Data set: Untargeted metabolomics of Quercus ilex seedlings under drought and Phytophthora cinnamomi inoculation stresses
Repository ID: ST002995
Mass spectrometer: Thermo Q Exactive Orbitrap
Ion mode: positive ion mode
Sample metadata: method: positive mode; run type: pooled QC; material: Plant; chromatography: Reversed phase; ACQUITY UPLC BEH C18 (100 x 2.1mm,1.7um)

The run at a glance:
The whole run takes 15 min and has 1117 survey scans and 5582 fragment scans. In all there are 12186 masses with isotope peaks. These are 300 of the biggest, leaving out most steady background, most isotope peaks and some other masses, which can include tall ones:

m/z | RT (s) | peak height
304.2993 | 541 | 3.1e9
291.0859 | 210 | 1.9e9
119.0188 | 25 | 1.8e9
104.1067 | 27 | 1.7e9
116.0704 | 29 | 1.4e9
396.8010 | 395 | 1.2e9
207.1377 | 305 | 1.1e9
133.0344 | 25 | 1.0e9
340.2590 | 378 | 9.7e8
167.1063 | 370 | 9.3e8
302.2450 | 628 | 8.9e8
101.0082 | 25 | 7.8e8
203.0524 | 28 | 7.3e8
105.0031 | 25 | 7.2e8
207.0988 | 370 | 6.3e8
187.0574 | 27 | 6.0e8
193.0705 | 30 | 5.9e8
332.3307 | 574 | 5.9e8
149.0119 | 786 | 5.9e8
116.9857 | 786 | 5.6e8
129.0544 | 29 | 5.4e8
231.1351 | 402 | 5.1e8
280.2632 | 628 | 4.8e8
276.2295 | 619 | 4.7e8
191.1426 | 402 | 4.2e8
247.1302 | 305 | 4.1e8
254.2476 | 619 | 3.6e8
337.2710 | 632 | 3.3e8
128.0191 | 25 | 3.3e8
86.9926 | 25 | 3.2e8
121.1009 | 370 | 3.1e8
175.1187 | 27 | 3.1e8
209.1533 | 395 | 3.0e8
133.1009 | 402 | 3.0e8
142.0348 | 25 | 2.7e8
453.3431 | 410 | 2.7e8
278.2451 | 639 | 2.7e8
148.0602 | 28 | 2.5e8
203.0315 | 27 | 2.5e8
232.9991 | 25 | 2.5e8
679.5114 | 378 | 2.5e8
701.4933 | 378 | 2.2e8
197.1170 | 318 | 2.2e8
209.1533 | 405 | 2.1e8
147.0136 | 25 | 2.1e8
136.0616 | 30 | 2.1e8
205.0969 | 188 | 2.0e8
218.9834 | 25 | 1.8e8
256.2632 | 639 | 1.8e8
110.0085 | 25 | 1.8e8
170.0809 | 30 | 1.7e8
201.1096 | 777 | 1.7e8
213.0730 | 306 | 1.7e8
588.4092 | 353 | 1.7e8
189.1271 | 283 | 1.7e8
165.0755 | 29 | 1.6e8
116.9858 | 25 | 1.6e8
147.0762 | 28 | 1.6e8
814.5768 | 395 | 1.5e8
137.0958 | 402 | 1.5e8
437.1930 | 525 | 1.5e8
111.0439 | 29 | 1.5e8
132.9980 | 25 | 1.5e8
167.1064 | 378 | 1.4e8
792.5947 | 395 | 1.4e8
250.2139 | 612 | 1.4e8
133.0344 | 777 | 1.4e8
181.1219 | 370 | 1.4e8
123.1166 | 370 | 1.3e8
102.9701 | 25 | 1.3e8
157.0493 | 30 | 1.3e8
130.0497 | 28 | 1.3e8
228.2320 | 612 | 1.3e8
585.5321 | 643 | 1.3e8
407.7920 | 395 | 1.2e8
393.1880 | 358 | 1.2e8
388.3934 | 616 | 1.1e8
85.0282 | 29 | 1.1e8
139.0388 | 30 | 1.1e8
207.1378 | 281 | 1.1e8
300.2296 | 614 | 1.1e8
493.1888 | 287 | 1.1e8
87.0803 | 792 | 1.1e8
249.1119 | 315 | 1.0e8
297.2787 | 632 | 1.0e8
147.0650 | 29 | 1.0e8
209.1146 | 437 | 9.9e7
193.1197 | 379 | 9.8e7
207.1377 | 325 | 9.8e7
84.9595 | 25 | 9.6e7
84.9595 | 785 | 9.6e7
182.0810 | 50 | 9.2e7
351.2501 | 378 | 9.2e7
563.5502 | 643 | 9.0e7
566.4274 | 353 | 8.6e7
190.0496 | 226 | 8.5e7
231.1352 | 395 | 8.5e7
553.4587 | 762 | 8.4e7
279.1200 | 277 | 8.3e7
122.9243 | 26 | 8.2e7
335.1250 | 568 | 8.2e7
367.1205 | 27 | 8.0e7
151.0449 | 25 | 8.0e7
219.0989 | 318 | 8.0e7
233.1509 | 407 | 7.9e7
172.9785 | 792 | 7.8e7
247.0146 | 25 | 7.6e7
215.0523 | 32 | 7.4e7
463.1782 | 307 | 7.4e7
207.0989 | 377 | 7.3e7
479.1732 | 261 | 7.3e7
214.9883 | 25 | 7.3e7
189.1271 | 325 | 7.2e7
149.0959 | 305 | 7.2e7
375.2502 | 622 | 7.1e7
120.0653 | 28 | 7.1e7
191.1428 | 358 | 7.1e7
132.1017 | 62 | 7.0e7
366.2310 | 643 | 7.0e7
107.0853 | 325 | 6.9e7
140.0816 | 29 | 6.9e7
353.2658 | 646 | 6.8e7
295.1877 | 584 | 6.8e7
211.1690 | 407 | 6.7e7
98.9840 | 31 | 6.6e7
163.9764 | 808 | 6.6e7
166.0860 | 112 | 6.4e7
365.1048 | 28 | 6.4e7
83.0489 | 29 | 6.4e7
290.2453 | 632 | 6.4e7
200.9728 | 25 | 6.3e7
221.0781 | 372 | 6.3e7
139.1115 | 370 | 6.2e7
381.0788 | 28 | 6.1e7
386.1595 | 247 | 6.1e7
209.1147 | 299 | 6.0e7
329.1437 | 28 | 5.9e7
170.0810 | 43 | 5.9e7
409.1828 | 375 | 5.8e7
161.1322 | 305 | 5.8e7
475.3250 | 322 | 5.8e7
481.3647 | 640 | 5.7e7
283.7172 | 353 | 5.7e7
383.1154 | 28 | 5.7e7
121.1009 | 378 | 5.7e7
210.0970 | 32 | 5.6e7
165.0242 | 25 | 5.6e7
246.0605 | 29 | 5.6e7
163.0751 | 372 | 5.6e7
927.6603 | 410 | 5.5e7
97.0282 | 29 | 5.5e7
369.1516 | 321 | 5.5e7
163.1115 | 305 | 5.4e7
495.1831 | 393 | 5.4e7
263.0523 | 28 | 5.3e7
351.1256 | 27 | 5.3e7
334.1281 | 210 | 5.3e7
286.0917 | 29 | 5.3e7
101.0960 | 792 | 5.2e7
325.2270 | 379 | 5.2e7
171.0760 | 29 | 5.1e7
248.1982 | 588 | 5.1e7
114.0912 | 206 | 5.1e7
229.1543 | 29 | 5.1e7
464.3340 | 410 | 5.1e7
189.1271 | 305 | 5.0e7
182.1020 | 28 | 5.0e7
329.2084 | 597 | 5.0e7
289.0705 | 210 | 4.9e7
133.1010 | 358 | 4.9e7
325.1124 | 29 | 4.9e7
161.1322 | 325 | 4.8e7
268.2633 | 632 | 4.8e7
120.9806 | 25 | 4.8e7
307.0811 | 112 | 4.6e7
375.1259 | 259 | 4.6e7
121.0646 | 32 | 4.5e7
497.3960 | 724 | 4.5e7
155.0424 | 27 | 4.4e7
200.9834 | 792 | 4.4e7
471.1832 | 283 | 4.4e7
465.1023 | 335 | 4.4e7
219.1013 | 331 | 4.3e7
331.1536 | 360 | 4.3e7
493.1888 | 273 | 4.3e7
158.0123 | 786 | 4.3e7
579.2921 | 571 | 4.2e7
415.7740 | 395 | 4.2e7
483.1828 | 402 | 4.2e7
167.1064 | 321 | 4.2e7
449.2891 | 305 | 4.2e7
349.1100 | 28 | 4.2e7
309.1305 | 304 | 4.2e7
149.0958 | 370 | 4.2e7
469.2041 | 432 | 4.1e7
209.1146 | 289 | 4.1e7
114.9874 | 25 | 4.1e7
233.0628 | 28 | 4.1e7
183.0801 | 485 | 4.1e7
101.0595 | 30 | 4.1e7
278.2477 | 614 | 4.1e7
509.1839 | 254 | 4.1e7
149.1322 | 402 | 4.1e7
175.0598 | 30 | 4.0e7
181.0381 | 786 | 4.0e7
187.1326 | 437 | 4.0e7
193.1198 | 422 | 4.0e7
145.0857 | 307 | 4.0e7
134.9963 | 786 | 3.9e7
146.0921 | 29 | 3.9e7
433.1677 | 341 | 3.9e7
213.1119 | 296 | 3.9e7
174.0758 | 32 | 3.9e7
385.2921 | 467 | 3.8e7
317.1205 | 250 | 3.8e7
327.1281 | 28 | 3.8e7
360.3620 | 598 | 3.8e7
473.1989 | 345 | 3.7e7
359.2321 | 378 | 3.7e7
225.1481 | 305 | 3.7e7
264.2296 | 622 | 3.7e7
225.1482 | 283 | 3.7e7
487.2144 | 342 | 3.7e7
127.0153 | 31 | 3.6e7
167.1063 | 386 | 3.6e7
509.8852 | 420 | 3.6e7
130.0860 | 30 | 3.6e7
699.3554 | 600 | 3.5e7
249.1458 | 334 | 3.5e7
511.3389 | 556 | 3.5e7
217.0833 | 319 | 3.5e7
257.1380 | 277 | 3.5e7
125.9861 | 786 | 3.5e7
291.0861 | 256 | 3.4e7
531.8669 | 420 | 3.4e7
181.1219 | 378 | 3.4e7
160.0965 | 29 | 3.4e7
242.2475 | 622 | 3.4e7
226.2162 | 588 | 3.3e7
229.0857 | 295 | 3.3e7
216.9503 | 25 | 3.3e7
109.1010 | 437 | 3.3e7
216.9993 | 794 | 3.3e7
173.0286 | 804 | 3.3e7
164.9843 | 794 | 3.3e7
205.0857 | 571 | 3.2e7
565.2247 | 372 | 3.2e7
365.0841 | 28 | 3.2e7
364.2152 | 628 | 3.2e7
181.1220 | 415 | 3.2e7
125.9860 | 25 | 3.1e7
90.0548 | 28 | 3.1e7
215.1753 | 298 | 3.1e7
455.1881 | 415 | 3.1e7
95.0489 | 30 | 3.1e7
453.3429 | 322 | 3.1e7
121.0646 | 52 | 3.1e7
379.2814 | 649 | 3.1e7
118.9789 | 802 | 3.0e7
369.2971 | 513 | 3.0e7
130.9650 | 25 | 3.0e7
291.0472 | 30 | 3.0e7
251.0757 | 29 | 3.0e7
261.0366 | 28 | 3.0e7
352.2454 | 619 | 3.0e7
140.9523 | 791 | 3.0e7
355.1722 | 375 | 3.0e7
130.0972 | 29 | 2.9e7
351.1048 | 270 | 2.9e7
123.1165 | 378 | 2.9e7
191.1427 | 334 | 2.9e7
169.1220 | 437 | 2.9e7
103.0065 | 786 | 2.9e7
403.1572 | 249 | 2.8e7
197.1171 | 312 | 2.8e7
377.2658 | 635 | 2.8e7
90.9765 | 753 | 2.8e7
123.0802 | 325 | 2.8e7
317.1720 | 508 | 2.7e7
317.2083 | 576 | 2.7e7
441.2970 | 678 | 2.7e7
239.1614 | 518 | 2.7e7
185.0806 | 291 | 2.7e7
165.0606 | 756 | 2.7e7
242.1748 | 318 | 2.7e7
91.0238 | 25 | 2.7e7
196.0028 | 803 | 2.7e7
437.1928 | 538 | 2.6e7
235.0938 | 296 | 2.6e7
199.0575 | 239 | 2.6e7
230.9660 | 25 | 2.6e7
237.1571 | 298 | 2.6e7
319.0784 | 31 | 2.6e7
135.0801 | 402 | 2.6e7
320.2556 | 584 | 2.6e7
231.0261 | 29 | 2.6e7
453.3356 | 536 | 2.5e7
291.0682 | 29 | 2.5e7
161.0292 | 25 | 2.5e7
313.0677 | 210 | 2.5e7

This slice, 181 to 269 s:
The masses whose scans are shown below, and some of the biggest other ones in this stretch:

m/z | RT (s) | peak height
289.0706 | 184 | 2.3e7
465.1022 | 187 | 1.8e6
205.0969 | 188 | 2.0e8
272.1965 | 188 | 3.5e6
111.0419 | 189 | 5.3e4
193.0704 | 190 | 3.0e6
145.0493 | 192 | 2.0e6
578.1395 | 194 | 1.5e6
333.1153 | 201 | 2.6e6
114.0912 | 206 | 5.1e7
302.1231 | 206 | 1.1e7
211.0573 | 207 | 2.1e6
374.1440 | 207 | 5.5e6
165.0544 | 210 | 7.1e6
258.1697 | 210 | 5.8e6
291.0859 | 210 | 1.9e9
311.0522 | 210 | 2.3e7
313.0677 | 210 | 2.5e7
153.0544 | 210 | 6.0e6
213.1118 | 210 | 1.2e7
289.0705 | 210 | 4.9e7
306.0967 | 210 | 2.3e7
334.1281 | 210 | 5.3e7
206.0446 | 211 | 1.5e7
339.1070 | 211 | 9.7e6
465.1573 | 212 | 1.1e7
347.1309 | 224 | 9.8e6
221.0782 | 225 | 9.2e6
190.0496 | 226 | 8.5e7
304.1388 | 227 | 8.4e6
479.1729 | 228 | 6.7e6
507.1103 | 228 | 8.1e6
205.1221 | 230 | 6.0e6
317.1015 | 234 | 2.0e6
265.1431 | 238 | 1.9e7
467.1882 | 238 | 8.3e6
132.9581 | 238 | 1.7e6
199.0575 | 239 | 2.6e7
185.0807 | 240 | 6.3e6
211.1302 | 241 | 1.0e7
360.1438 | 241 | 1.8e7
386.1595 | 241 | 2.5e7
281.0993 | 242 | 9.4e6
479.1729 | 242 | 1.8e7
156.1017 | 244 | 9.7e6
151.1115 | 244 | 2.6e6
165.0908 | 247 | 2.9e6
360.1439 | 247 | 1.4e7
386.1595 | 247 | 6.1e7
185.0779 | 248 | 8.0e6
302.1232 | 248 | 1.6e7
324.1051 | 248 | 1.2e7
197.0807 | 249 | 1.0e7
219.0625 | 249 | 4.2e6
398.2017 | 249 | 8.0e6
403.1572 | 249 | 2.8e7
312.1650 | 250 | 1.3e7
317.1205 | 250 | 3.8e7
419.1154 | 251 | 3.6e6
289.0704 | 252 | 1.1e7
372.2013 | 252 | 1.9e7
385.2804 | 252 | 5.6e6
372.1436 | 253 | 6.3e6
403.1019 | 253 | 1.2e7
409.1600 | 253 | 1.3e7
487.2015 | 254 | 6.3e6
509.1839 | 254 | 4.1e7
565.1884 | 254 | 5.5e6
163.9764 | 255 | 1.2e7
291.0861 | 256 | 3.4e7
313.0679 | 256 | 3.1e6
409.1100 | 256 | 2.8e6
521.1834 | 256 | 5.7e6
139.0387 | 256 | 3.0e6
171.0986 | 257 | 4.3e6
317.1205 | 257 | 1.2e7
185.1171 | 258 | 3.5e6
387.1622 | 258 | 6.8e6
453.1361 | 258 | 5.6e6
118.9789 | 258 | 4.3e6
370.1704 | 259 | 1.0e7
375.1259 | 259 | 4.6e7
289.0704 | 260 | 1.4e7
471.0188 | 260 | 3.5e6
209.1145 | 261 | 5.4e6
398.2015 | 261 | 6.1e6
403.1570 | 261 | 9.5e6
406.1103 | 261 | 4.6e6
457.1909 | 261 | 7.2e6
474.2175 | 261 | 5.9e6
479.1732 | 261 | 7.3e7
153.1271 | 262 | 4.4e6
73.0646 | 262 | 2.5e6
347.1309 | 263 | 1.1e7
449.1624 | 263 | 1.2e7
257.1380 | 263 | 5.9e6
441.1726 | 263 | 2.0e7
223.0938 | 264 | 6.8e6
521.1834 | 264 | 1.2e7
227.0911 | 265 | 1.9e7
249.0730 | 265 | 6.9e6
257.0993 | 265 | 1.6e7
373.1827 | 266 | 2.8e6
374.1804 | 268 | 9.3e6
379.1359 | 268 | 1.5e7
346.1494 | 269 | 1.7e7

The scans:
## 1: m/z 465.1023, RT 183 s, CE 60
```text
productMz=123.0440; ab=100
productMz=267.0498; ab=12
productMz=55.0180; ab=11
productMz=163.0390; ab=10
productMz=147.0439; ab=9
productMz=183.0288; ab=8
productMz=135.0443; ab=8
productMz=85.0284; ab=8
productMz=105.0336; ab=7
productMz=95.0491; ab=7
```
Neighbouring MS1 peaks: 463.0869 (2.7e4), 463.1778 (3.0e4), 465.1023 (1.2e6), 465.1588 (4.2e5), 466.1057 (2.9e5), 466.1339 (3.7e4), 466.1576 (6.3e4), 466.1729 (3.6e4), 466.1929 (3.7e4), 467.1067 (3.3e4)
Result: Composition C21H21O12+; not identified further.
Peaks: 55.0180 C3H3O+; 85.0284 C4H5O2+; 95.0491 C6H7O+; 105.0336 C7H5O+; 123.0440 C7H7O2+; 135.0443 C8H7O2+; 147.0439 C9H7O2+; 163.0390 C9H7O3+; 183.0288 C8H7O5+; 267.0498 C12H11O7+ loss of C9H10O5

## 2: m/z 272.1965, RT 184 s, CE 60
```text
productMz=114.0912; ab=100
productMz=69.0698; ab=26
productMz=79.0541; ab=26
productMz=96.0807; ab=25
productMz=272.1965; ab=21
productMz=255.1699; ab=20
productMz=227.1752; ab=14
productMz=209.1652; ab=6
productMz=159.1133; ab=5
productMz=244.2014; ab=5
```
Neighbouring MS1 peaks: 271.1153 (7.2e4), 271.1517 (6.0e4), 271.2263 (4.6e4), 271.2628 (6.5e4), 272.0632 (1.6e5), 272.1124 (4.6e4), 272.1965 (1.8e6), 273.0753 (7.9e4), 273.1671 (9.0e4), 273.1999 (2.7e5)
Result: Likely formula C13H25N3O3 ([M+H]+, ion C13H26N3O3+).
Peaks: 69.0698 C5H9+; 79.0541 C6H7+ loss of C7H19N3O3; 96.0807 C6H10N+ loss of C7H16N2O3; 114.0912 C6H12NO+ loss of C7H14N2O2; 159.1133 C7H15N2O2+ loss of C6H11NO; 209.1652 C12H21N2O+ loss of CH5NO2; 227.1752 C12H23N2O2+ loss of CH3NO; 244.2014 C12H26N3O2+ loss of CO; 255.1699 C13H23N2O3+ loss of NH3; 272.1965 C13H26N3O3+ (precursor)
Ranked candidates for C13H25N3O3 [M+H]+: 12% NC(=O)CCCCCNC(=O)CCCCCNC=O (in silico); 88% something else

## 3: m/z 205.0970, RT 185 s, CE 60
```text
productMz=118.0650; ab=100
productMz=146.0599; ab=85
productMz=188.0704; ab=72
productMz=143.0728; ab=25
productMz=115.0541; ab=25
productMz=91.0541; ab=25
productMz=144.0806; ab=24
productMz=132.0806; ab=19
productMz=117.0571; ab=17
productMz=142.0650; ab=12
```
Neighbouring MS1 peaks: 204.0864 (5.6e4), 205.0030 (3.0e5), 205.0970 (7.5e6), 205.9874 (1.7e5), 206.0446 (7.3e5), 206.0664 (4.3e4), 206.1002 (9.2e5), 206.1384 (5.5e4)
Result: Tryptophan, C11H12N2O2, [M+H]+, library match (level 2). SMILES NC(Cc1c[nH]c2ccccc12)C(=O)O.
Peaks: 91.0541 C7H7+ loss of C4H6N2O2; 115.0541 C9H7+ loss of C2H6N2O2; 117.0571 C8H7N+•; 118.0650 C8H8N+ from *c1c[nH]c2ccccc12; 132.0806 C9H10N+ from *Cc1c[nH]c2ccccc12; 142.0650 C10H8N+ loss of CH5NO2; 143.0728 C10H9N+•; 144.0806 C10H10N+ loss of CH3NO2; 146.0599 C9H8NO+ loss of C2H5NO; 188.0704 C11H10NO2+ loss of NH3

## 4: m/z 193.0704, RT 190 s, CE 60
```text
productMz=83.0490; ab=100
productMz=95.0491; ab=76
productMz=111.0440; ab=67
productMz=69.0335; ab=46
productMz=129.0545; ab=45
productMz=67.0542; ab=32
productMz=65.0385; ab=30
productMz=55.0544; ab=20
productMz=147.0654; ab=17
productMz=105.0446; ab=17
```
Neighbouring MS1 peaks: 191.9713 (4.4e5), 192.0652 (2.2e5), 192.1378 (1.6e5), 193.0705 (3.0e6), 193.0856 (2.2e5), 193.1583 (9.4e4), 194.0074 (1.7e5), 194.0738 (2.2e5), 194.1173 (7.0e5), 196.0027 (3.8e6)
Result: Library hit: Quinic acid; C7H12O6; [M+H]+; O=C(O)C1(O)CC(O)C(O)C(O)C1.
Peaks: 55.0544 C4H7+ loss of C3H6O6; 65.0385 C5H5+; 67.0542 C5H7+ loss of C2H6O6; 69.0335 C4H5O+ loss of C3H8O5; 83.0490 C5H7O+ loss of C2H6O5; 95.0491 C6H7O+; 111.0440 C6H7O2+; 129.0545 C6H9O3+ loss of CH2O2 + H2O; 147.0654 C6H11O4+ loss of CH2O2

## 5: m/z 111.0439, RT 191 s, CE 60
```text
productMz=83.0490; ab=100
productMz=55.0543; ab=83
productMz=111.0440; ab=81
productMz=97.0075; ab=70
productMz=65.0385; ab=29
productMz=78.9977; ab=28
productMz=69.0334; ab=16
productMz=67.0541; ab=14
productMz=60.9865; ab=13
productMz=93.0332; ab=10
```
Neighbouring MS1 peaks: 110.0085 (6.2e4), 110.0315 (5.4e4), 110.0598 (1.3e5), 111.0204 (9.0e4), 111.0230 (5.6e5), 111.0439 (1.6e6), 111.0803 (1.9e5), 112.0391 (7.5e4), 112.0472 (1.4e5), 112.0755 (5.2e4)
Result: Composition C6H7O2+; not identified further. Possibly formed in the source.
Peaks: 55.0543 C4H7+ loss of C2O2; 65.0385 C5H5+ loss of CH2O2; 67.0541 C5H7+ loss of CO2; 69.0334 C4H5O+ loss of C2H2O; 83.0490 C5H7O+ loss of CO; 93.0332 C6H5O+ loss of H2O; 111.0440 C6H7O2+ (precursor)

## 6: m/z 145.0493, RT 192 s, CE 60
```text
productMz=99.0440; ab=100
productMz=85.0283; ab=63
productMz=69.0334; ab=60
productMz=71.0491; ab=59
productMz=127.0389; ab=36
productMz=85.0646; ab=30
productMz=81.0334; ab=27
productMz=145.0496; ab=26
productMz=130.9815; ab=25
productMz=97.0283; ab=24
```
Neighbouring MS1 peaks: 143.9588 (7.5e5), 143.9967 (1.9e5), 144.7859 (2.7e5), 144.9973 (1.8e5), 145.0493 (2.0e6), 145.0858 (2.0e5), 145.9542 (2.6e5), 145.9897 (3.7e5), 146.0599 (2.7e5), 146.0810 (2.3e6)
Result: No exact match. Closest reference: Monomethyl glutaric acid, COC(=O)CCCC(=O)O ([M+H-H2O]+ 129.0546), shifted by +15.9949 (+O). Ion formula C6H9O4+. The scaffold is a hypothesis.
Peaks: 69.0334 C4H5O+ loss of C2H4O3; 71.0491 C4H7O+ loss of C2H2O3; 81.0334 C5H5O+ loss of CH2O2 + H2O; 85.0283 C4H5O2+ loss of C2H4O2; 97.0283 C5H5O2+ loss of CH4O2; 99.0440 C5H7O2+ loss of CH2O2; 127.0389 C6H7O3+ loss of H2O; 145.0496 C6H9O4+ (precursor)

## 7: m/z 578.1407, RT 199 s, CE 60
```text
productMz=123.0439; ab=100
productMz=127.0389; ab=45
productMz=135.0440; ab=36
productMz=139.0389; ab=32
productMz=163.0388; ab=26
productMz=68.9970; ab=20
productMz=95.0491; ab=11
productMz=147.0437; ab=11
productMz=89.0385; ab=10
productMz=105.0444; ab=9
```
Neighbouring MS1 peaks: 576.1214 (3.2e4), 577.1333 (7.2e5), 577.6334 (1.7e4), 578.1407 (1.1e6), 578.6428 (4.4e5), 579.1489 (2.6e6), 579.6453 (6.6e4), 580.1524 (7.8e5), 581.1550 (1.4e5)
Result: By mass alone: 139.0389 C7H7O3+, 127.0389 C6H7O3+, 123.0439 C7H7O2+, 105.0444 C6H5N2+, 95.0491 C6H7O+, 89.0385 C7H5+. Formula: undetermined. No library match.

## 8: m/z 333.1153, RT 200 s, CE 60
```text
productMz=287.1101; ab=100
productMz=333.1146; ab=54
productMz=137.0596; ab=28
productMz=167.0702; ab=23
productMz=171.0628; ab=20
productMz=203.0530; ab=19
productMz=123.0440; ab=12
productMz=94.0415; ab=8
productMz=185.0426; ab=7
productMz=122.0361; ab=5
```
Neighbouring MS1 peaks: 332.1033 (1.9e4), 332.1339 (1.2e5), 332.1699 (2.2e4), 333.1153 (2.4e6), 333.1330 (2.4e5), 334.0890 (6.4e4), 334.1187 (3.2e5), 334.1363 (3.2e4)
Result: Likely formula C12H22O9 ([M+Na]+, ion C12H22NaO9+). This ion alone may not settle the call.
Peaks: 123.0440 C7H7O2+; 137.0596 C8H9O2+; 167.0702 C9H11O3+; 171.0628 C6H12NaO4+ loss of C6H10O5; 185.0426 C6H10NaO5+ loss of C6H12O4; 203.0530 C6H12NaO6+ loss of C6H10O3; 287.1101 C11H20NaO7+ loss of CH2O2; 333.1146 C12H22NaO9+ (precursor)

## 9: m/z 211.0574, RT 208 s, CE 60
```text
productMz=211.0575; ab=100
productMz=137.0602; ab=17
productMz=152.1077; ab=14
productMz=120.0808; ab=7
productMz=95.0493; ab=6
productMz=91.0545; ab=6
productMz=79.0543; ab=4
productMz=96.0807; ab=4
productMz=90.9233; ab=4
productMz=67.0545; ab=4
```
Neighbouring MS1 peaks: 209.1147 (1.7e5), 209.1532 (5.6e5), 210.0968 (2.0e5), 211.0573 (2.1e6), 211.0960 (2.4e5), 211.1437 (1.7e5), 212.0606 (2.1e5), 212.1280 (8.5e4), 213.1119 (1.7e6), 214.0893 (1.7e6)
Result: By mass alone: 95.0493 C6H7O+, 79.0543 C6H7+, 67.0545 C5H7+. Formula: undetermined. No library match.

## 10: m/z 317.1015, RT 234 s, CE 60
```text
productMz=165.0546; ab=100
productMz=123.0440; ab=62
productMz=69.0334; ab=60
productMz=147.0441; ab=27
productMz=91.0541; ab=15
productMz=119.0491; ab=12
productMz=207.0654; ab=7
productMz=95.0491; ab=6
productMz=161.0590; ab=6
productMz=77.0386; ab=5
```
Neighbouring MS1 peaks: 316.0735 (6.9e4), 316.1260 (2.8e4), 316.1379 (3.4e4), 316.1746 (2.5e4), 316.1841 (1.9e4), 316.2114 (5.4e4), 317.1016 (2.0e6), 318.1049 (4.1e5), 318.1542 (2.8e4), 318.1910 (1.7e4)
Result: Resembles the [M+H]+ spectrum of 3`,4,4`,5,7-Pentahydroxyflavan (Oc1cc(O)c2c(c1)OC(c1ccc(O)c(O)c1)CC2O, m/z 291.0863); the precursor differs by +C2H2. So [M+H]+ of C17H16O6. Suggests C2H2 more (two carbons and a double bond). The scaffold is a hypothesis.
Peaks: 69.0334 C4H5O+; 77.0386 C6H5+; 91.0541 C7H7+; 95.0491 C6H7O+; 119.0491 C8H7O+ loss of C9H10O5; 123.0440 C7H7O2+ loss of C10H10O4; 147.0441 C9H7O2+ loss of C8H10O4; 161.0590 C10H9O2+ loss of C7H8O4; 165.0546 C9H9O3+ loss of C8H8O3

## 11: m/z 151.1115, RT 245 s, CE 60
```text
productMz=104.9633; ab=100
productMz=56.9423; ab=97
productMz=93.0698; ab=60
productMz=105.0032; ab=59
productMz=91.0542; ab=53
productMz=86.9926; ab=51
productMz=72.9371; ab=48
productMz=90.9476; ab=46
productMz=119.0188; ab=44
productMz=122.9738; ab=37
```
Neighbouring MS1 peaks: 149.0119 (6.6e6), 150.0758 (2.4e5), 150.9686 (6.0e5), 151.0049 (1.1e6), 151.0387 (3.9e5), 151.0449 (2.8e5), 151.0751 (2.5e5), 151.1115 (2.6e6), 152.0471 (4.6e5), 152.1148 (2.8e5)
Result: Composition C10H15O+; not identified further. Some main peaks are unassigned, so the spectrum may be mixed. The spectrum may be mixed.

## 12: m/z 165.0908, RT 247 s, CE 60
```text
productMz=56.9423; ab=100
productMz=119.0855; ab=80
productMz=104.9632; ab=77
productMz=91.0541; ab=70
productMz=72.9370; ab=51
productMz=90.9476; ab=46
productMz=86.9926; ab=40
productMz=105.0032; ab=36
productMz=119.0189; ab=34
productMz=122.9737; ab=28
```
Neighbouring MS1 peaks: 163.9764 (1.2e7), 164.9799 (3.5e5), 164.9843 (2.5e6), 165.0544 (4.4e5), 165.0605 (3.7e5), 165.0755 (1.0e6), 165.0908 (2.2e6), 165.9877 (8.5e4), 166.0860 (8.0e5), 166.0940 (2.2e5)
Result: Ion formula probably C10H13O2+. Some main peaks are unassigned, so the spectrum may be mixed. The spectrum may be mixed.

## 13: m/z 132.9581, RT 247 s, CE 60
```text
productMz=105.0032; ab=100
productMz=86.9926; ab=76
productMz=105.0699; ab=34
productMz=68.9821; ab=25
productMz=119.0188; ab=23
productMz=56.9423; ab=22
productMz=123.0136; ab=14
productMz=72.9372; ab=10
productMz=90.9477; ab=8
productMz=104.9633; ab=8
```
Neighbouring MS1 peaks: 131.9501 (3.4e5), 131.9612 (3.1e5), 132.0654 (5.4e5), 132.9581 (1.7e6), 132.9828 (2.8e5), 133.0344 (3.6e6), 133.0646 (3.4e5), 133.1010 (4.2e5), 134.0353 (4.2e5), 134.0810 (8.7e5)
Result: Reads as inorganic or metal-containing ion. A better scan would help confirm this. The spectrum may be mixed.

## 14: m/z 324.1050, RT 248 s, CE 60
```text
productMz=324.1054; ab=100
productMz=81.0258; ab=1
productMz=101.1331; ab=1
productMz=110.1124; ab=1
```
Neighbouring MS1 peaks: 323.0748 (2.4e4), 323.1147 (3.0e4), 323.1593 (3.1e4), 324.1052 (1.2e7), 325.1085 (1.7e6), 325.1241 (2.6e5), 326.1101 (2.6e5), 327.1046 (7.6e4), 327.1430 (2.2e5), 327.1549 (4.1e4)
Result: Composition C13H19NNaO7+; not identified further. This ion alone may not settle the call.

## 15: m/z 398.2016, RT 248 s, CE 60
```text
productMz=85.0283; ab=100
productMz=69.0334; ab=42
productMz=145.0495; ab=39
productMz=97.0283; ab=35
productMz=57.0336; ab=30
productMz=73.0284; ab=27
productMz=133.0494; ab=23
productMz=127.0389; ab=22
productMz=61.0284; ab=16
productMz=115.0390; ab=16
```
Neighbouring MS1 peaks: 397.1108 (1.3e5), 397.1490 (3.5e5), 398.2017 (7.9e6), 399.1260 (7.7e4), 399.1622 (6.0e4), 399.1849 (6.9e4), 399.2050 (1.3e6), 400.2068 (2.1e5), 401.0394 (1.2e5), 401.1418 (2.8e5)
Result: Tentatively C=C(C)CCOC1OC(COC2OCC(O)C(O)C2O)C(O)C(O)C1O or a related isomer (C16H28O10, [M+NH4]+).
Peaks: 57.0336 C3H5O+; 61.0284 C2H5O2+; 69.0334 C4H5O+; 73.0284 C3H5O2+; 85.0283 C4H5O2+; 97.0283 C5H5O2+; 115.0390 C5H7O3+; 127.0389 C6H7O3+; 133.0494 C5H9O4+; 145.0495 C6H9O4+

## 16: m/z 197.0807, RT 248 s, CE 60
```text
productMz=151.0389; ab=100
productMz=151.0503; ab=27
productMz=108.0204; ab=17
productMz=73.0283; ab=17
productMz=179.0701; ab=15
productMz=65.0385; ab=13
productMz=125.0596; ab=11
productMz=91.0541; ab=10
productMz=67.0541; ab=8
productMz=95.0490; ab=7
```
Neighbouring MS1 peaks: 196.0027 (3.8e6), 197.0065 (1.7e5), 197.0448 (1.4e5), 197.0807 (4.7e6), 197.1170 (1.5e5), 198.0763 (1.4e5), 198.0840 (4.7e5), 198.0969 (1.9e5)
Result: Tentatively beta-Hydroxypropiovanillone, COc1cc(C(=O)CCO)ccc1O (C10H12O4, [M+H]+).
Peaks: 65.0385 C5H5+ loss of C5H8O4; 67.0541 C5H7+ loss of C5H6O4; 73.0283 C3H5O2+ loss of C7H8O2; 91.0541 C7H7+ loss of C3H6O4; 95.0490 C6H7O+ loss of C4H6O3; 108.0204 C6H4O2+•; 125.0596 C7H9O2+ loss of C3H4O2; 151.0389 C8H7O3+ loss of C2H6O; 179.0701 C10H11O3+ loss of H2O
Ranked candidates for C10H12O4 [M+H]+: 61% beta-Hydroxypropiovanillone, COc1cc(C(=O)CCO)ccc1O; 4% Ethyl vanillate, CCOC(=O)c1ccc(O)c(OC)c1; 35% something else

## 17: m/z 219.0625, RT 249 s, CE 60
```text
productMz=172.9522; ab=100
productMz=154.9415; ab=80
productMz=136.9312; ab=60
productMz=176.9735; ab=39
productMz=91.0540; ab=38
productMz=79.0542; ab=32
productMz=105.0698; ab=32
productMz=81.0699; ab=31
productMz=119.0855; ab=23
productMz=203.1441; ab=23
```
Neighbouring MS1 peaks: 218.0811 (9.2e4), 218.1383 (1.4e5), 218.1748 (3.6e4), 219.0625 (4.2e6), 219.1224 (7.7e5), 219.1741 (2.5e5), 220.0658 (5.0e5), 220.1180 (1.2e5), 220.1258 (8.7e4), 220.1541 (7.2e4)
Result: Appears at about the same time as scan 16, and together they fit one molecule, C10H12O4, as [M+H]+ there and [M+Na]+ here. That would make the ion C10H12NaO4+.

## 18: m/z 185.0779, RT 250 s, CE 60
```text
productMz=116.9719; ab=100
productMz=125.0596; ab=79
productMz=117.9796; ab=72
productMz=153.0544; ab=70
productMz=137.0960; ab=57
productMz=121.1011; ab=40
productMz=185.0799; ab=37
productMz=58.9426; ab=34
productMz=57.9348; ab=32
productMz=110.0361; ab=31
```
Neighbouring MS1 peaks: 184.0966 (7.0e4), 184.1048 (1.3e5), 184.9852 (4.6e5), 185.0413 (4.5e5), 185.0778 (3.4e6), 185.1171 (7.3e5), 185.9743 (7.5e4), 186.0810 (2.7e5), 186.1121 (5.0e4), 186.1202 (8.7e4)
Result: Formula: undetermined. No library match.

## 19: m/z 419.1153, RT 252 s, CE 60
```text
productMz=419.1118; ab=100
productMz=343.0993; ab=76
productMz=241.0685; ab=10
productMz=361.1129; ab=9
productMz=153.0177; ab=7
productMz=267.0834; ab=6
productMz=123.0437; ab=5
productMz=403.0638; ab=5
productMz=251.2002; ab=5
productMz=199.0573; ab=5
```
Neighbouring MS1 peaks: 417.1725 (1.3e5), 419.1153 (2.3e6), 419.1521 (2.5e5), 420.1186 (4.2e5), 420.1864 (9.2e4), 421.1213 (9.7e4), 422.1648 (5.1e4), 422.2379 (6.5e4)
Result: Ranked ion formulas (unconfirmed): C15H24NaO12+ 0.82. The first would be C15H24O12 as [M+Na]+. Under C15H24NaO12+: assigned product ions: 361.1129 C15H21O10+, 343.0993 C13H20NaO9+, 267.0834 C11H16NaO6+, 241.0685 C9H14NaO6+, 199.0573 C7H12NaO5+, 153.0177 C7H5O4+, 123.0437 C7H7O2+. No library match.

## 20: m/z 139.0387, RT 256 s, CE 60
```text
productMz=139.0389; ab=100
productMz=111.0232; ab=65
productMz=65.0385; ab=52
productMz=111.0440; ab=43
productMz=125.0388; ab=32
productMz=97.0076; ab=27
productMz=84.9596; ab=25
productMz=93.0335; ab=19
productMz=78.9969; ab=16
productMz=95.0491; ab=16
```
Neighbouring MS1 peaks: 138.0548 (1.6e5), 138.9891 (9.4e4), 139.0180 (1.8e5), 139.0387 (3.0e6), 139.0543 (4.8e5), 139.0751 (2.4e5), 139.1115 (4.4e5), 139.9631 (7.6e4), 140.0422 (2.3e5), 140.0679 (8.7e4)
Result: Ion formula probably C7H7O3+.

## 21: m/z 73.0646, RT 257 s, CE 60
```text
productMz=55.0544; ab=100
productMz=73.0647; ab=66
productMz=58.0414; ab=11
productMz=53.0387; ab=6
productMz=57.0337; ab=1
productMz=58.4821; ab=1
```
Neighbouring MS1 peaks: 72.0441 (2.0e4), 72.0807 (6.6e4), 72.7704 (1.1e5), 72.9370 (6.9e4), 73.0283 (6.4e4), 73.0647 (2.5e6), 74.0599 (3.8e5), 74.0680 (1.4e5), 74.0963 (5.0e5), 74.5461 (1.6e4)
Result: Likely formula C4H8O ([M+H]+, ion C4H9O+). Class: Organooxygen compounds.
Peaks: 55.0544 C4H7+ loss of H2O; 73.0647 C4H9O+ (precursor)
Ranked candidates for C4H8O [M+H]+: 30% Butanone, CCC(C)=O; 11% 2-methylpropanal, CC(C)C=O; 59% something else

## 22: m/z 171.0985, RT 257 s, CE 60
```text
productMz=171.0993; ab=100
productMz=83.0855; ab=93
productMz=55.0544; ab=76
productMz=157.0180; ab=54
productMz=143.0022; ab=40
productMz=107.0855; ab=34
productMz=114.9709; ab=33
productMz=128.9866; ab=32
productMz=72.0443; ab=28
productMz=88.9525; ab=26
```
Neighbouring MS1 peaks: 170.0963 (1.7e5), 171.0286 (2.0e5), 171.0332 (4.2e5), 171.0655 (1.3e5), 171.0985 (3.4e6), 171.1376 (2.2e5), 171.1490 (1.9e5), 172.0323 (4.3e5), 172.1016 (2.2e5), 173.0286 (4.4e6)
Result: Formula: undetermined. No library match.

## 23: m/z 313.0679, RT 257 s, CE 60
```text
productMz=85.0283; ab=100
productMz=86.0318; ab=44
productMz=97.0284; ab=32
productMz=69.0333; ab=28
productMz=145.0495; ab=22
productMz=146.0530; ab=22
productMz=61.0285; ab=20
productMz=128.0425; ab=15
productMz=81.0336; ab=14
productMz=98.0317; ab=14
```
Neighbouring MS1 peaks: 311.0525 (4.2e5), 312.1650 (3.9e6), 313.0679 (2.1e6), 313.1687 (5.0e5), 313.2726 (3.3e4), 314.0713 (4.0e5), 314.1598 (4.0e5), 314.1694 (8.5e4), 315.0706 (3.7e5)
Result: [M+Na]+ of C15H14O6, probably epicatechin, Oc1cc(O)c2c(c1)OC(c1ccc(O)c(O)c1)C(O)C2. Class: Flavonoids. This ion alone may not settle the call.
Peaks: 61.0285 C2H5O2+; 69.0333 C4H5O+; 81.0336 C5H5O+; 85.0283 C4H5O2+; 97.0284 C5H5O2+; 145.0495 C6H9O4+ loss of C9H5NaO2

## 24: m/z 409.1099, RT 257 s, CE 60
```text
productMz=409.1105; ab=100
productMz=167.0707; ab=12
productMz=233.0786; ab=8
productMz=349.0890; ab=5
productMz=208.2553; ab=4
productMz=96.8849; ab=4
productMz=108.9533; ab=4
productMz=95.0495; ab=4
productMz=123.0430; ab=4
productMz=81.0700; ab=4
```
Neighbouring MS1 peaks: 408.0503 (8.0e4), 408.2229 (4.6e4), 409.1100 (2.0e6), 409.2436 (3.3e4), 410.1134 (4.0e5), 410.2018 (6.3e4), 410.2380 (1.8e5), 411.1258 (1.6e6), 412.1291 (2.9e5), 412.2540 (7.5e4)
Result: Ion formula probably C17H22NaO10+. A better scan would help confirm this.
Peaks: 81.0700 C6H9+; 95.0495 C6H7O+; 123.0430 C7H7O2+; 167.0707 C9H11O3+; 233.0786 C11H14NaO4+ loss of C6H8O6; 349.0890 C15H18NaO8+ loss of C2H4O2; 409.1105 C17H22NaO10+ (precursor)

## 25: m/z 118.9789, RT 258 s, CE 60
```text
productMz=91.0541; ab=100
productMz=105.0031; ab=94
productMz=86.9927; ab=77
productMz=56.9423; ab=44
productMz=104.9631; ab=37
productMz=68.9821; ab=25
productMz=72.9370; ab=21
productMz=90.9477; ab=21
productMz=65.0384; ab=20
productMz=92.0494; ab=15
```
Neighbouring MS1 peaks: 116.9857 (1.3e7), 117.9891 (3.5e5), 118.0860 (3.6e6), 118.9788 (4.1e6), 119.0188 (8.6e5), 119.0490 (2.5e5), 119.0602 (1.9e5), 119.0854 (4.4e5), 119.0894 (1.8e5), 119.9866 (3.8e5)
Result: Likely iron adduct ion: FeC2H7O2+.

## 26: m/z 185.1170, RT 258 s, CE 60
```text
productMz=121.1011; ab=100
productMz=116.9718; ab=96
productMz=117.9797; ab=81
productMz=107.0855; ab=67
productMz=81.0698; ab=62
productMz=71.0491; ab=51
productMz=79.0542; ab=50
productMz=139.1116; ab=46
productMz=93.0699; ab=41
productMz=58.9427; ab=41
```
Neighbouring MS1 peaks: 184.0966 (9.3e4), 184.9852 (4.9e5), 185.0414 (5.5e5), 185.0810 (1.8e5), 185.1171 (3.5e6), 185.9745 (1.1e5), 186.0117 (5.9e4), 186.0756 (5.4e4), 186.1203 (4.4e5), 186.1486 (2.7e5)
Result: Likely formula C10H16O3 ([M+H]+, ion C10H17O3+).
Peaks: 71.0491 C4H7O+ loss of C6H10O2; 79.0542 C6H7+ loss of C4H10O3; 81.0698 C6H9+ loss of C4H8O3; 93.0699 C7H9+ loss of C3H8O3; 107.0855 C8H11+ loss of C2H6O3; 121.1011 C9H13+ loss of CH2O2 + H2O; 139.1116 C9H15O+ loss of CH2O2

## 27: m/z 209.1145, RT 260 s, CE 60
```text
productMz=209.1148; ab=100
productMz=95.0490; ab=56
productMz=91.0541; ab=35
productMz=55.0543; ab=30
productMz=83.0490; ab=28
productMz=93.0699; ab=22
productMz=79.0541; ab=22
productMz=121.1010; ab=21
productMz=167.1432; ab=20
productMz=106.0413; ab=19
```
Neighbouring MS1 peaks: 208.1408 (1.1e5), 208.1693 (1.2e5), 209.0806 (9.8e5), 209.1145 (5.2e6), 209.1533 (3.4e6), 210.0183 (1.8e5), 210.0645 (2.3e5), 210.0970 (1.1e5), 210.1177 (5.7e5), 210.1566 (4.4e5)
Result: Likely formula C10H18O3 ([M+Na]+, ion C10H18NaO3+).
Peaks: 55.0543 C4H7+ loss of C6H11NaO3; 79.0541 C6H7+; 83.0490 C5H7O+ loss of C5H11NaO2; 91.0541 C7H7+; 93.0699 C7H9+; 95.0490 C6H7O+; 121.1010 C9H13+; 209.1148 C10H18NaO3+ (precursor)
Ranked candidates for C10H18O3 [M+Na]+: 13% Epomediol, CC1(C)OC2(C)C(O)CC1CC2O; 87% something else

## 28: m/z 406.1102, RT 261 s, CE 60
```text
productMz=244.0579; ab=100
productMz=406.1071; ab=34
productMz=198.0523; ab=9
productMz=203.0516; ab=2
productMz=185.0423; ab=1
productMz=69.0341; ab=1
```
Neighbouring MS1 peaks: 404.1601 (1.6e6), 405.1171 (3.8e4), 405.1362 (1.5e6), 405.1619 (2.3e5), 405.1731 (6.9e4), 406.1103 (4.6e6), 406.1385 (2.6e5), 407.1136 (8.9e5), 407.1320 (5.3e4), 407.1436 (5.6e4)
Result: Likely formula C17H21NO9 ([M+Na]+, ion C17H21NNaO9+).
Peaks: 198.0523 C10H9NNaO2+; 244.0579 C11H11NNaO4+ loss of C6H10O5; 406.1071 C17H21NNaO9+ (precursor)

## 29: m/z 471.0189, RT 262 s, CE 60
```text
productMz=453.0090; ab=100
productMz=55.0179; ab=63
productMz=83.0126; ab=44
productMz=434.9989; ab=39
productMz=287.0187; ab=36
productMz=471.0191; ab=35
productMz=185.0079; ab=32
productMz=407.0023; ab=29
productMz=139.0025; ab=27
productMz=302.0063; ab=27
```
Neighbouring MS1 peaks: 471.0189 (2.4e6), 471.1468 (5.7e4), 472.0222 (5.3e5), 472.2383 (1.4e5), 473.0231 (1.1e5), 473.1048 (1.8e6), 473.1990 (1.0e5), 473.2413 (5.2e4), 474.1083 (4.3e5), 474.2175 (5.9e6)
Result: Likely formula C21H10O13 ([M+H]+, ion C21H11O13+).
Ranked candidates for C21H10O13 [M+H]+: 10% Valoneic acid dilactone, O=C(O)c1cc(O)c(O)c(O)c1Oc1cc2c(=O)oc3c(O)c(O)cc4c(=O)oc(c1O)c2c34; 90% something else

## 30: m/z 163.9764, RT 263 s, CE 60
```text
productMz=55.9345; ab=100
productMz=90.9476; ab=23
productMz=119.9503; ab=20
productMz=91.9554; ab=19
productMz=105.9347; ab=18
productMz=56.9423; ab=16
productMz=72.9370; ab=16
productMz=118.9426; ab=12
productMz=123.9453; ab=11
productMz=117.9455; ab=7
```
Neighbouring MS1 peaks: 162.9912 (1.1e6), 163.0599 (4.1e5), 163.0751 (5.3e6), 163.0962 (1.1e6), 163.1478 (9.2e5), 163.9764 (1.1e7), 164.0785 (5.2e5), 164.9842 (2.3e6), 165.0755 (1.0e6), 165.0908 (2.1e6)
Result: Reads as inorganic or metal-containing ion.

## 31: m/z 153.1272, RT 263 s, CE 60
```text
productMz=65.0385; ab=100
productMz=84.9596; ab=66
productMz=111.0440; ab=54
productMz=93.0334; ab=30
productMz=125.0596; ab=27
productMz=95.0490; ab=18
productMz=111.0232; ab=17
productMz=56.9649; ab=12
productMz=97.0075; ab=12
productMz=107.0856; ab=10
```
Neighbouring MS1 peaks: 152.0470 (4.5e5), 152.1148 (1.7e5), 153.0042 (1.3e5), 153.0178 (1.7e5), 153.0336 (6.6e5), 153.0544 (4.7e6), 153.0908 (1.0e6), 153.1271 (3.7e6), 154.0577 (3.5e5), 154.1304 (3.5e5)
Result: Composition C10H17O+; not identified further. Some main peaks are unassigned, so the spectrum may be mixed. The spectrum may be mixed.

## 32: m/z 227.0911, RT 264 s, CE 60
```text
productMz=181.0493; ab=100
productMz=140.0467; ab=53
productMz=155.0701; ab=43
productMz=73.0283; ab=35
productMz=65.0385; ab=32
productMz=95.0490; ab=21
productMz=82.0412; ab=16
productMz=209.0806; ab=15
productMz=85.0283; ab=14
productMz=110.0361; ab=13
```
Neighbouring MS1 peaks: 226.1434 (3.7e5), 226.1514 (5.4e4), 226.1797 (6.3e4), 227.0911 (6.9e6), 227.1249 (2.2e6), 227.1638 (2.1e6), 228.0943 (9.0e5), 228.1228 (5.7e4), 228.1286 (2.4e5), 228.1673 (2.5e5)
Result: Tentatively COc1cc(C(=O)CCO)cc(OC)c1O (C11H14O5, [M+H]+).
Peaks: 65.0385 C5H5+ loss of C6H10O5; 73.0283 C3H5O2+ loss of C8H10O3; 85.0283 C4H5O2+ loss of C7H10O3; 95.0490 C6H7O+ loss of C5H8O4; 110.0361 C6H6O2+•; 140.0467 C7H8O3+•; 155.0701 C8H11O3+ loss of C3H4O2; 181.0493 C9H9O4+ loss of C2H6O; 209.0806 C11H13O4+ loss of H2O
Ranked candidates for C11H14O5 [M+H]+: 57% COc1cc(C(=O)CCO)cc(OC)c1O; 43% something else

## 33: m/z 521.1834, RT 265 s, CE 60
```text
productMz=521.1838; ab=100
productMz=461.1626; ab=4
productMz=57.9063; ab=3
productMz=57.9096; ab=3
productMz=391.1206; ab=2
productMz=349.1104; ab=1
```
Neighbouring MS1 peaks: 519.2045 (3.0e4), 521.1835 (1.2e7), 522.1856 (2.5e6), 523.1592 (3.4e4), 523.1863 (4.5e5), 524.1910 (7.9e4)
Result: Likely formula C20H34O14 ([M+Na]+, ion C20H34NaO14+).

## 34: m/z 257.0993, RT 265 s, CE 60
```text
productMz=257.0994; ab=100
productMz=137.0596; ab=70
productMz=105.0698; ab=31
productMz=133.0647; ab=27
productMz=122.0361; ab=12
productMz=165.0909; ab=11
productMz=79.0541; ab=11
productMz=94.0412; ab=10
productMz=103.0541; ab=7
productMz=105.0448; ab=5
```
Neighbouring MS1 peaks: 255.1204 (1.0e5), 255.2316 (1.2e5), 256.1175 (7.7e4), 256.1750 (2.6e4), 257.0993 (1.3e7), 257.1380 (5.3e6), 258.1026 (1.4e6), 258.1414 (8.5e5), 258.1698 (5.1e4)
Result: By mass alone: 105.0698 C8H9+, 105.0448 C6H5N2+, 103.0541 C8H7+, 79.0541 C6H7+. Ranked ion formulas (unconfirmed): C10H18NaO6+ 0.26. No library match.

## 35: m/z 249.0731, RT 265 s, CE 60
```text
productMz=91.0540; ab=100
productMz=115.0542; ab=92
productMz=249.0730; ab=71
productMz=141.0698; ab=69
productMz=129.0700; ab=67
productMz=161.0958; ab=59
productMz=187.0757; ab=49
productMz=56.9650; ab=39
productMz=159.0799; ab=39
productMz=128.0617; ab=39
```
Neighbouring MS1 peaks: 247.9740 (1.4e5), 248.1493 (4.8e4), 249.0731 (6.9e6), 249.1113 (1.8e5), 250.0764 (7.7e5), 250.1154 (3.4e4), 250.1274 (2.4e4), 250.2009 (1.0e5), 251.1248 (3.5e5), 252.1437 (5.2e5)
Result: Comes out with scan 32, and the two masses fit one molecule, C11H14O5, as [M+H]+ there and [M+Na]+ here. Tentatively COc1cc(C(=O)CCO)cc(OC)c1O (C11H14O5, [M+Na]+). Class: Organooxygen compounds. This ion alone may not settle the call.
Peaks: 91.0540 C7H7+ loss of C4H7NaO5; 115.0542 C9H7+; 128.0617 C10H8+•; 129.0700 C10H9+; 249.0730 C11H14NaO5+ (precursor)

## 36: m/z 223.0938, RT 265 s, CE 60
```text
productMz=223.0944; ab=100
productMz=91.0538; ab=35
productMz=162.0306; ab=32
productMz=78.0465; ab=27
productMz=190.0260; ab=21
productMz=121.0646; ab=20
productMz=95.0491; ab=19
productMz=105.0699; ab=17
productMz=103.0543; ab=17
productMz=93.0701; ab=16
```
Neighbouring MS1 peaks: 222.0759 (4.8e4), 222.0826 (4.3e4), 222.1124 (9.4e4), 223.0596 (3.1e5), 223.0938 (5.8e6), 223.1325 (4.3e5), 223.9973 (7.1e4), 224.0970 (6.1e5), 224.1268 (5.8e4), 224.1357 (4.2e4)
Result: Likely formula C10H16O4 ([M+Na]+, ion C10H16NaO4+).
Peaks: 78.0465 C6H6+•; 91.0538 C7H7+; 93.0701 C7H9+ loss of C3H7NaO4; 95.0491 C6H7O+ loss of C4H9NaO3; 103.0543 C8H7+; 105.0699 C8H9+; 121.0646 C8H9O+; 223.0944 C10H16NaO4+ (precursor)

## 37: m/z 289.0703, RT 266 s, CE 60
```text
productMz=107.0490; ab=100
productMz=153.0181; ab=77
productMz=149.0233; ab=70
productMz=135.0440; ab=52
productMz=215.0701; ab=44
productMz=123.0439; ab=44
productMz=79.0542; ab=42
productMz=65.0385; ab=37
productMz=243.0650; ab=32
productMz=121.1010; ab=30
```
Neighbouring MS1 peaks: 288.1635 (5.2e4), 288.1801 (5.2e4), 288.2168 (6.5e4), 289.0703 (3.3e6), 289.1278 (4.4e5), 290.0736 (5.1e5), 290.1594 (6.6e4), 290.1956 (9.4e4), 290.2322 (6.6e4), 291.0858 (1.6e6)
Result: Likely formula C15H12O6 ([M+H]+, ion C15H13O6+). A better scan would help confirm this.
Peaks: 65.0385 C5H5+; 79.0542 C6H7+; 107.0490 C7H7O+ loss of C8H6O5; 123.0439 C7H7O2+ loss of C8H6O4; 135.0440 C8H7O2+ loss of C7H6O4; 149.0233 C8H5O3+ loss of C7H8O3; 153.0181 C7H5O4+ loss of C8H8O2; 215.0701 C13H11O3+ loss of C2H2O3; 243.0650 C14H11O4+ loss of CH2O2
Ranked candidates for C15H12O6 [M+H]+: 10% 2-(3,4-dihydroxyphenyl)-2H-chromene-3,5,7-triol, OC1=Cc2c(O)cc(O)cc2OC1c1ccc(O)c(O)c1; 3% O=C1Oc2cc(O)cc(O)c2CC1c1ccc(O)cc1O; 3% 2-(2,6-dihydroxyphenyl)-5,7-dihydroxy-4H-chromen-3-one, O=C1Cc2c(O)cc(O)cc2OC1c1c(O)cccc1O; 84% something else

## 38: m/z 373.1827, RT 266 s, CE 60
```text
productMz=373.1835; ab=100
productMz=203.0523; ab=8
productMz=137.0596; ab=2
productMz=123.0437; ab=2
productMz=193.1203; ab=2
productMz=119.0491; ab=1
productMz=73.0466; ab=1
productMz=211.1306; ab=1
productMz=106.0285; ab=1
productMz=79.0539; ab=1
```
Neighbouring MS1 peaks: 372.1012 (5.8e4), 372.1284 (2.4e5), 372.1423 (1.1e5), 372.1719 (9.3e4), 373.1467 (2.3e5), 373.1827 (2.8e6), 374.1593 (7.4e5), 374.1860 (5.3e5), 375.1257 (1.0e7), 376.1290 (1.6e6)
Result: Ion formula probably C16H30NaO8+.
Peaks: 79.0539 C6H7+; 119.0491 C8H7O+; 123.0437 C7H7O2+; 137.0596 C8H9O2+; 193.1203 C10H18NaO2+ loss of C6H12O6; 203.0523 C6H12NaO6+ loss of C10H18O2; 211.1306 C10H20NaO3+ loss of C6H10O5; 373.1835 C16H30NaO8+ (precursor)

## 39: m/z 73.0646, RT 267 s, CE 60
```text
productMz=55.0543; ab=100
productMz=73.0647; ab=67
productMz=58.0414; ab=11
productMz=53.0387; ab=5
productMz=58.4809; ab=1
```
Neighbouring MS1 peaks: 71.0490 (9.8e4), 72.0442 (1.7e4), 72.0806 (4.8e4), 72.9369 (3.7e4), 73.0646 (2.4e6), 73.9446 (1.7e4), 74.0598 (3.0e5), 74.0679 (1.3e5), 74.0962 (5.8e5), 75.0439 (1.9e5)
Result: Likely formula C4H8O ([M+H]+, ion C4H9O+).
Peaks: 55.0543 C4H7+ loss of H2O; 73.0647 C4H9O+ (precursor)
Ranked candidates for C4H8O [M+H]+: 30% Butanone, CCC(C)=O; 11% 2-methylpropanal, CC(C)C=O; 59% something else

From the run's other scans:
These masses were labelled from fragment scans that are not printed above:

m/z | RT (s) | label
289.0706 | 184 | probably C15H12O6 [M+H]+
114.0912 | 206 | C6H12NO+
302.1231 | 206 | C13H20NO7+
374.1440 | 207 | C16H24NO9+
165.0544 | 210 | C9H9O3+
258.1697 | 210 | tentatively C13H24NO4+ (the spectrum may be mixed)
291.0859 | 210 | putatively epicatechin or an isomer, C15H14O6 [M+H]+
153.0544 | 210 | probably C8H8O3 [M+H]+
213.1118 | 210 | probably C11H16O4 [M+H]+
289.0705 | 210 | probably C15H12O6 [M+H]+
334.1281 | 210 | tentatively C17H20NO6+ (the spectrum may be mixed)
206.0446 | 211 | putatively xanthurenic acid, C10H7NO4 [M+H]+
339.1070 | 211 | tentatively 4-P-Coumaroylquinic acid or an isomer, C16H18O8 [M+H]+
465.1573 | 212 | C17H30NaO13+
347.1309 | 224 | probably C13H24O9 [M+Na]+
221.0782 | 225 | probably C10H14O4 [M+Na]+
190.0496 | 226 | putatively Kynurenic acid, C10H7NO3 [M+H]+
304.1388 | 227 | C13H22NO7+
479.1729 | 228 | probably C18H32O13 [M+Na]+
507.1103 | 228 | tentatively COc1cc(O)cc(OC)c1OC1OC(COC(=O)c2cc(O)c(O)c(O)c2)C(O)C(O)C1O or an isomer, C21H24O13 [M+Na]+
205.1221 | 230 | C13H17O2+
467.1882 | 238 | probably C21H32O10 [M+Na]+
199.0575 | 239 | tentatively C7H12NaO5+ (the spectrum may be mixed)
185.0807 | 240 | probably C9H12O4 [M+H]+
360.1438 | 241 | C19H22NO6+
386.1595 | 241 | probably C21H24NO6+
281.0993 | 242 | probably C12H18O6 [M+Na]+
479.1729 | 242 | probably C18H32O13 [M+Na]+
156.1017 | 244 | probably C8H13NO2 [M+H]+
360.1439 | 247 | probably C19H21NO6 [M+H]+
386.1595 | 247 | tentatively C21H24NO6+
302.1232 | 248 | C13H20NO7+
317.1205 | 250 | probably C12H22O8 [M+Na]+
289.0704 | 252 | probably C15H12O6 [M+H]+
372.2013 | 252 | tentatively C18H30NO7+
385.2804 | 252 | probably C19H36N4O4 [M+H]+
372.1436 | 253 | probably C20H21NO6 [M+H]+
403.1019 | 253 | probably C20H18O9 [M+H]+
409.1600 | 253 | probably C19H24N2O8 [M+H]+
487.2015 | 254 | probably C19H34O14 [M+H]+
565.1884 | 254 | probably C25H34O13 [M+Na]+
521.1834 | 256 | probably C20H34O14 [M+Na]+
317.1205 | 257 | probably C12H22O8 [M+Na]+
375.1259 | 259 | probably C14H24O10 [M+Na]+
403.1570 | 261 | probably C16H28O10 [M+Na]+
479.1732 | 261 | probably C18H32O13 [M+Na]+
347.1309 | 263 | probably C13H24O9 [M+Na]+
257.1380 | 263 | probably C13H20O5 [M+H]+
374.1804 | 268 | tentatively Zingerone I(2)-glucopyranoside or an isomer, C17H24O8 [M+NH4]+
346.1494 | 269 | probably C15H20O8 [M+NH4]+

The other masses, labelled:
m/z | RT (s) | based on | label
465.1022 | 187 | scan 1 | C21H21O12+
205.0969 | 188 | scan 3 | putatively Tryptophan, C11H12N2O2 [M+H]+
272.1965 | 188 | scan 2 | probably C13H25N3O3 [M+H]+
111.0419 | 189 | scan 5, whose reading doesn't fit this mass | no label
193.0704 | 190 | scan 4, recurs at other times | putatively Quinic acid, C7H12O6 [M+H]+ (perhaps background, or a peak's tail)
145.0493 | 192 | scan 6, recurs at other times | C6H9O4+ (perhaps background, or a peak's tail)
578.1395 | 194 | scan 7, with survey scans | probably an isotope peak of 577.1334
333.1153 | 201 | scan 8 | probably C12H22O9 [M+Na]+
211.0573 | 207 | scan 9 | no label
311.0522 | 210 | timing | probably [M+Na]+ of the molecule that gives 289.0705 (C15H12O6)
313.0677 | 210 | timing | probably [M+Na]+ of the molecule that gives 291.0859 (putatively epicatechin or an isomer)
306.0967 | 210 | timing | probably [M+NH4]+ of the molecule that gives 289.0705 (C15H12O6)
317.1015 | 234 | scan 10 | probably C17H16O6 [M+H]+
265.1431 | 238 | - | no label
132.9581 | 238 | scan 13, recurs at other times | probably an inorganic or metal-containing ion (perhaps background, or a peak's tail)
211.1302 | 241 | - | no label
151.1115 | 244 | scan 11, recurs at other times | probably C10H15O+ (the spectrum may be mixed) (perhaps background, or a peak's tail)
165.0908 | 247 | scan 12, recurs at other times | tentatively C10H13O2+ (the spectrum may be mixed) (perhaps background, or a peak's tail)
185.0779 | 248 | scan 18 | no label
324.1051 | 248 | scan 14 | probably C13H19NNaO7+
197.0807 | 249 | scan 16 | tentatively beta-Hydroxypropiovanillone, C10H12O4 [M+H]+
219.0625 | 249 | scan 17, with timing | probably [M+Na]+ of the molecule that gives 197.0807 (tentatively beta-Hydroxypropiovanillone)
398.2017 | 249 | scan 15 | tentatively C=C(C)CCOC1OC(COC2OCC(O)C(O)C2O)C(O)C(O)C1O or an isomer, C16H28O10 [M+NH4]+
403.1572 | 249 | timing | probably [M+Na]+ of the molecule that gives 398.2017 (tentatively C=C(C)CCOC1OC(COC2OCC(O)C(O)C2O)C(O)C(O)C1O or an isomer)
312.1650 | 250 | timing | probably [M+NH4]+ of the molecule that gives 317.1205 (C12H22O8)
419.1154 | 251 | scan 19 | no label
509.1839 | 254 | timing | probably [M+Na]+ of the molecule that gives 487.2015 (C19H34O14)
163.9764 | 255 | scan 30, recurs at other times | probably an inorganic or metal-containing ion (perhaps background, or a peak's tail)
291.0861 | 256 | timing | probably [M+H]+ of the molecule that gives 313.0679 (likely epicatechin)
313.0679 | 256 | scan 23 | likely epicatechin, C15H14O6 [M+Na]+
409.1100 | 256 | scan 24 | tentatively C17H22NaO10+
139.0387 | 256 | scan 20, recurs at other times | tentatively C7H7O3+ (perhaps background, or a peak's tail)
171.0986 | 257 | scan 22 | no label
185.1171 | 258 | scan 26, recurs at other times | probably C10H16O3 [M+H]+ (perhaps background, or a peak's tail)
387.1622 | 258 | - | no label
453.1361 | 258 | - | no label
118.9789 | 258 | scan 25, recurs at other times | probably an iron adduct ion (perhaps background, or a peak's tail)
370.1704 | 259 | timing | probably [M+NH4]+ of the molecule that gives 375.1259 (C14H24O10)
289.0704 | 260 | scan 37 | probably C15H12O6 [M+H]+
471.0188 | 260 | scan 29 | probably C21H10O13 [M+H]+
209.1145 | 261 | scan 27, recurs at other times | probably C10H18O3 [M+Na]+ (perhaps background, or a peak's tail)
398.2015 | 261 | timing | probably [M+NH4]+ of the molecule that gives 403.1570 (C16H28O10)
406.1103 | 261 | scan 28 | probably C17H21NO9 [M+Na]+
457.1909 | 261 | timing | probably [M+H]+ of the molecule that gives 479.1732 (C18H32O13)
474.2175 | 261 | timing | probably [M+NH4]+ of the molecule that gives 479.1732 (C18H32O13)
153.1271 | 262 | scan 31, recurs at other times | probably C10H17O+ (the spectrum may be mixed) (perhaps background, or a peak's tail)
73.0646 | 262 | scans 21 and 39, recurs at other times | probably C4H8O [M+H]+ (perhaps background, or a peak's tail)
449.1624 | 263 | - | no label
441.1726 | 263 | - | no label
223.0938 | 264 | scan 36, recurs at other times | probably C10H16O4 [M+Na]+ (perhaps background, or a peak's tail)
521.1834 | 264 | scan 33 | probably C20H34O14 [M+Na]+
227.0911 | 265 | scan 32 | tentatively COc1cc(C(=O)CCO)cc(OC)c1O, C11H14O5 [M+H]+
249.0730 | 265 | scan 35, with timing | probably [M+Na]+ of the molecule that gives 227.0911 (tentatively COc1cc(C(=O)CCO)cc(OC)c1O)
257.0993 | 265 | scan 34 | no label
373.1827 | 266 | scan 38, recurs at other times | tentatively C16H30NaO8+ (perhaps background, or a peak's tail)
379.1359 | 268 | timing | probably [M+Na]+ of the molecule that gives 374.1804 (tentatively Zingerone I(2)-glucopyranoside or an isomer)

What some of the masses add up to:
- At 210 s, 2 masses probably come from one molecule, putatively epicatechin or an isomer (C15H14O6): 291.0859 [M+H]+ and 313.0677 [M+Na]+.
- At 210 s, 3 masses probably come from one molecule, C15H12O6: 289.0705 [M+H]+, 311.0522 [M+Na]+ and 306.0967 [M+NH4]+.
- At 249 s, 2 masses probably come from one molecule, tentatively beta-Hydroxypropiovanillone (C10H12O4): 197.0807 [M+H]+ and 219.0625 [M+Na]+.
- At 249 s, 2 masses probably come from one molecule, tentatively C=C(C)CCOC1OC(COC2OCC(O)C(O)C2O)C(O)C(O)C1O or an isomer (C16H28O10): 398.2017 [M+NH4]+ and 403.1572 [M+Na]+.
- At 250 s, 2 masses probably come from one molecule, C12H22O8: 317.1205 [M+Na]+ and 312.1650 [M+NH4]+.
- At 254 s, 2 masses probably come from one molecule, C19H34O14: 487.2015 [M+H]+ and 509.1839 [M+Na]+.
- At 256 s, 2 masses probably come from one molecule, likely epicatechin (C15H14O6): 313.0679 [M+Na]+ and 291.0861 [M+H]+.
- At 259 s, 2 masses probably come from one molecule, C14H24O10: 375.1259 [M+Na]+ and 370.1704 [M+NH4]+.
- At 261 s, 3 masses probably come from one molecule, C18H32O13: 479.1732 [M+Na]+, 457.1909 [M+H]+ and 474.2175 [M+NH4]+.
- At 261 s, 2 masses probably come from one molecule, C16H28O10: 403.1570 [M+Na]+ and 398.2015 [M+NH4]+.
- At 265 s, 2 masses probably come from one molecule, tentatively COc1cc(C(=O)CCO)cc(OC)c1O (C11H14O5): 227.0911 [M+H]+ and 249.0730 [M+Na]+.
- At 268 s, 2 masses probably come from one molecule, tentatively Zingerone I(2)-glucopyranoside or an isomer (C17H24O8): 374.1804 [M+NH4]+ and 379.1359 [M+Na]+.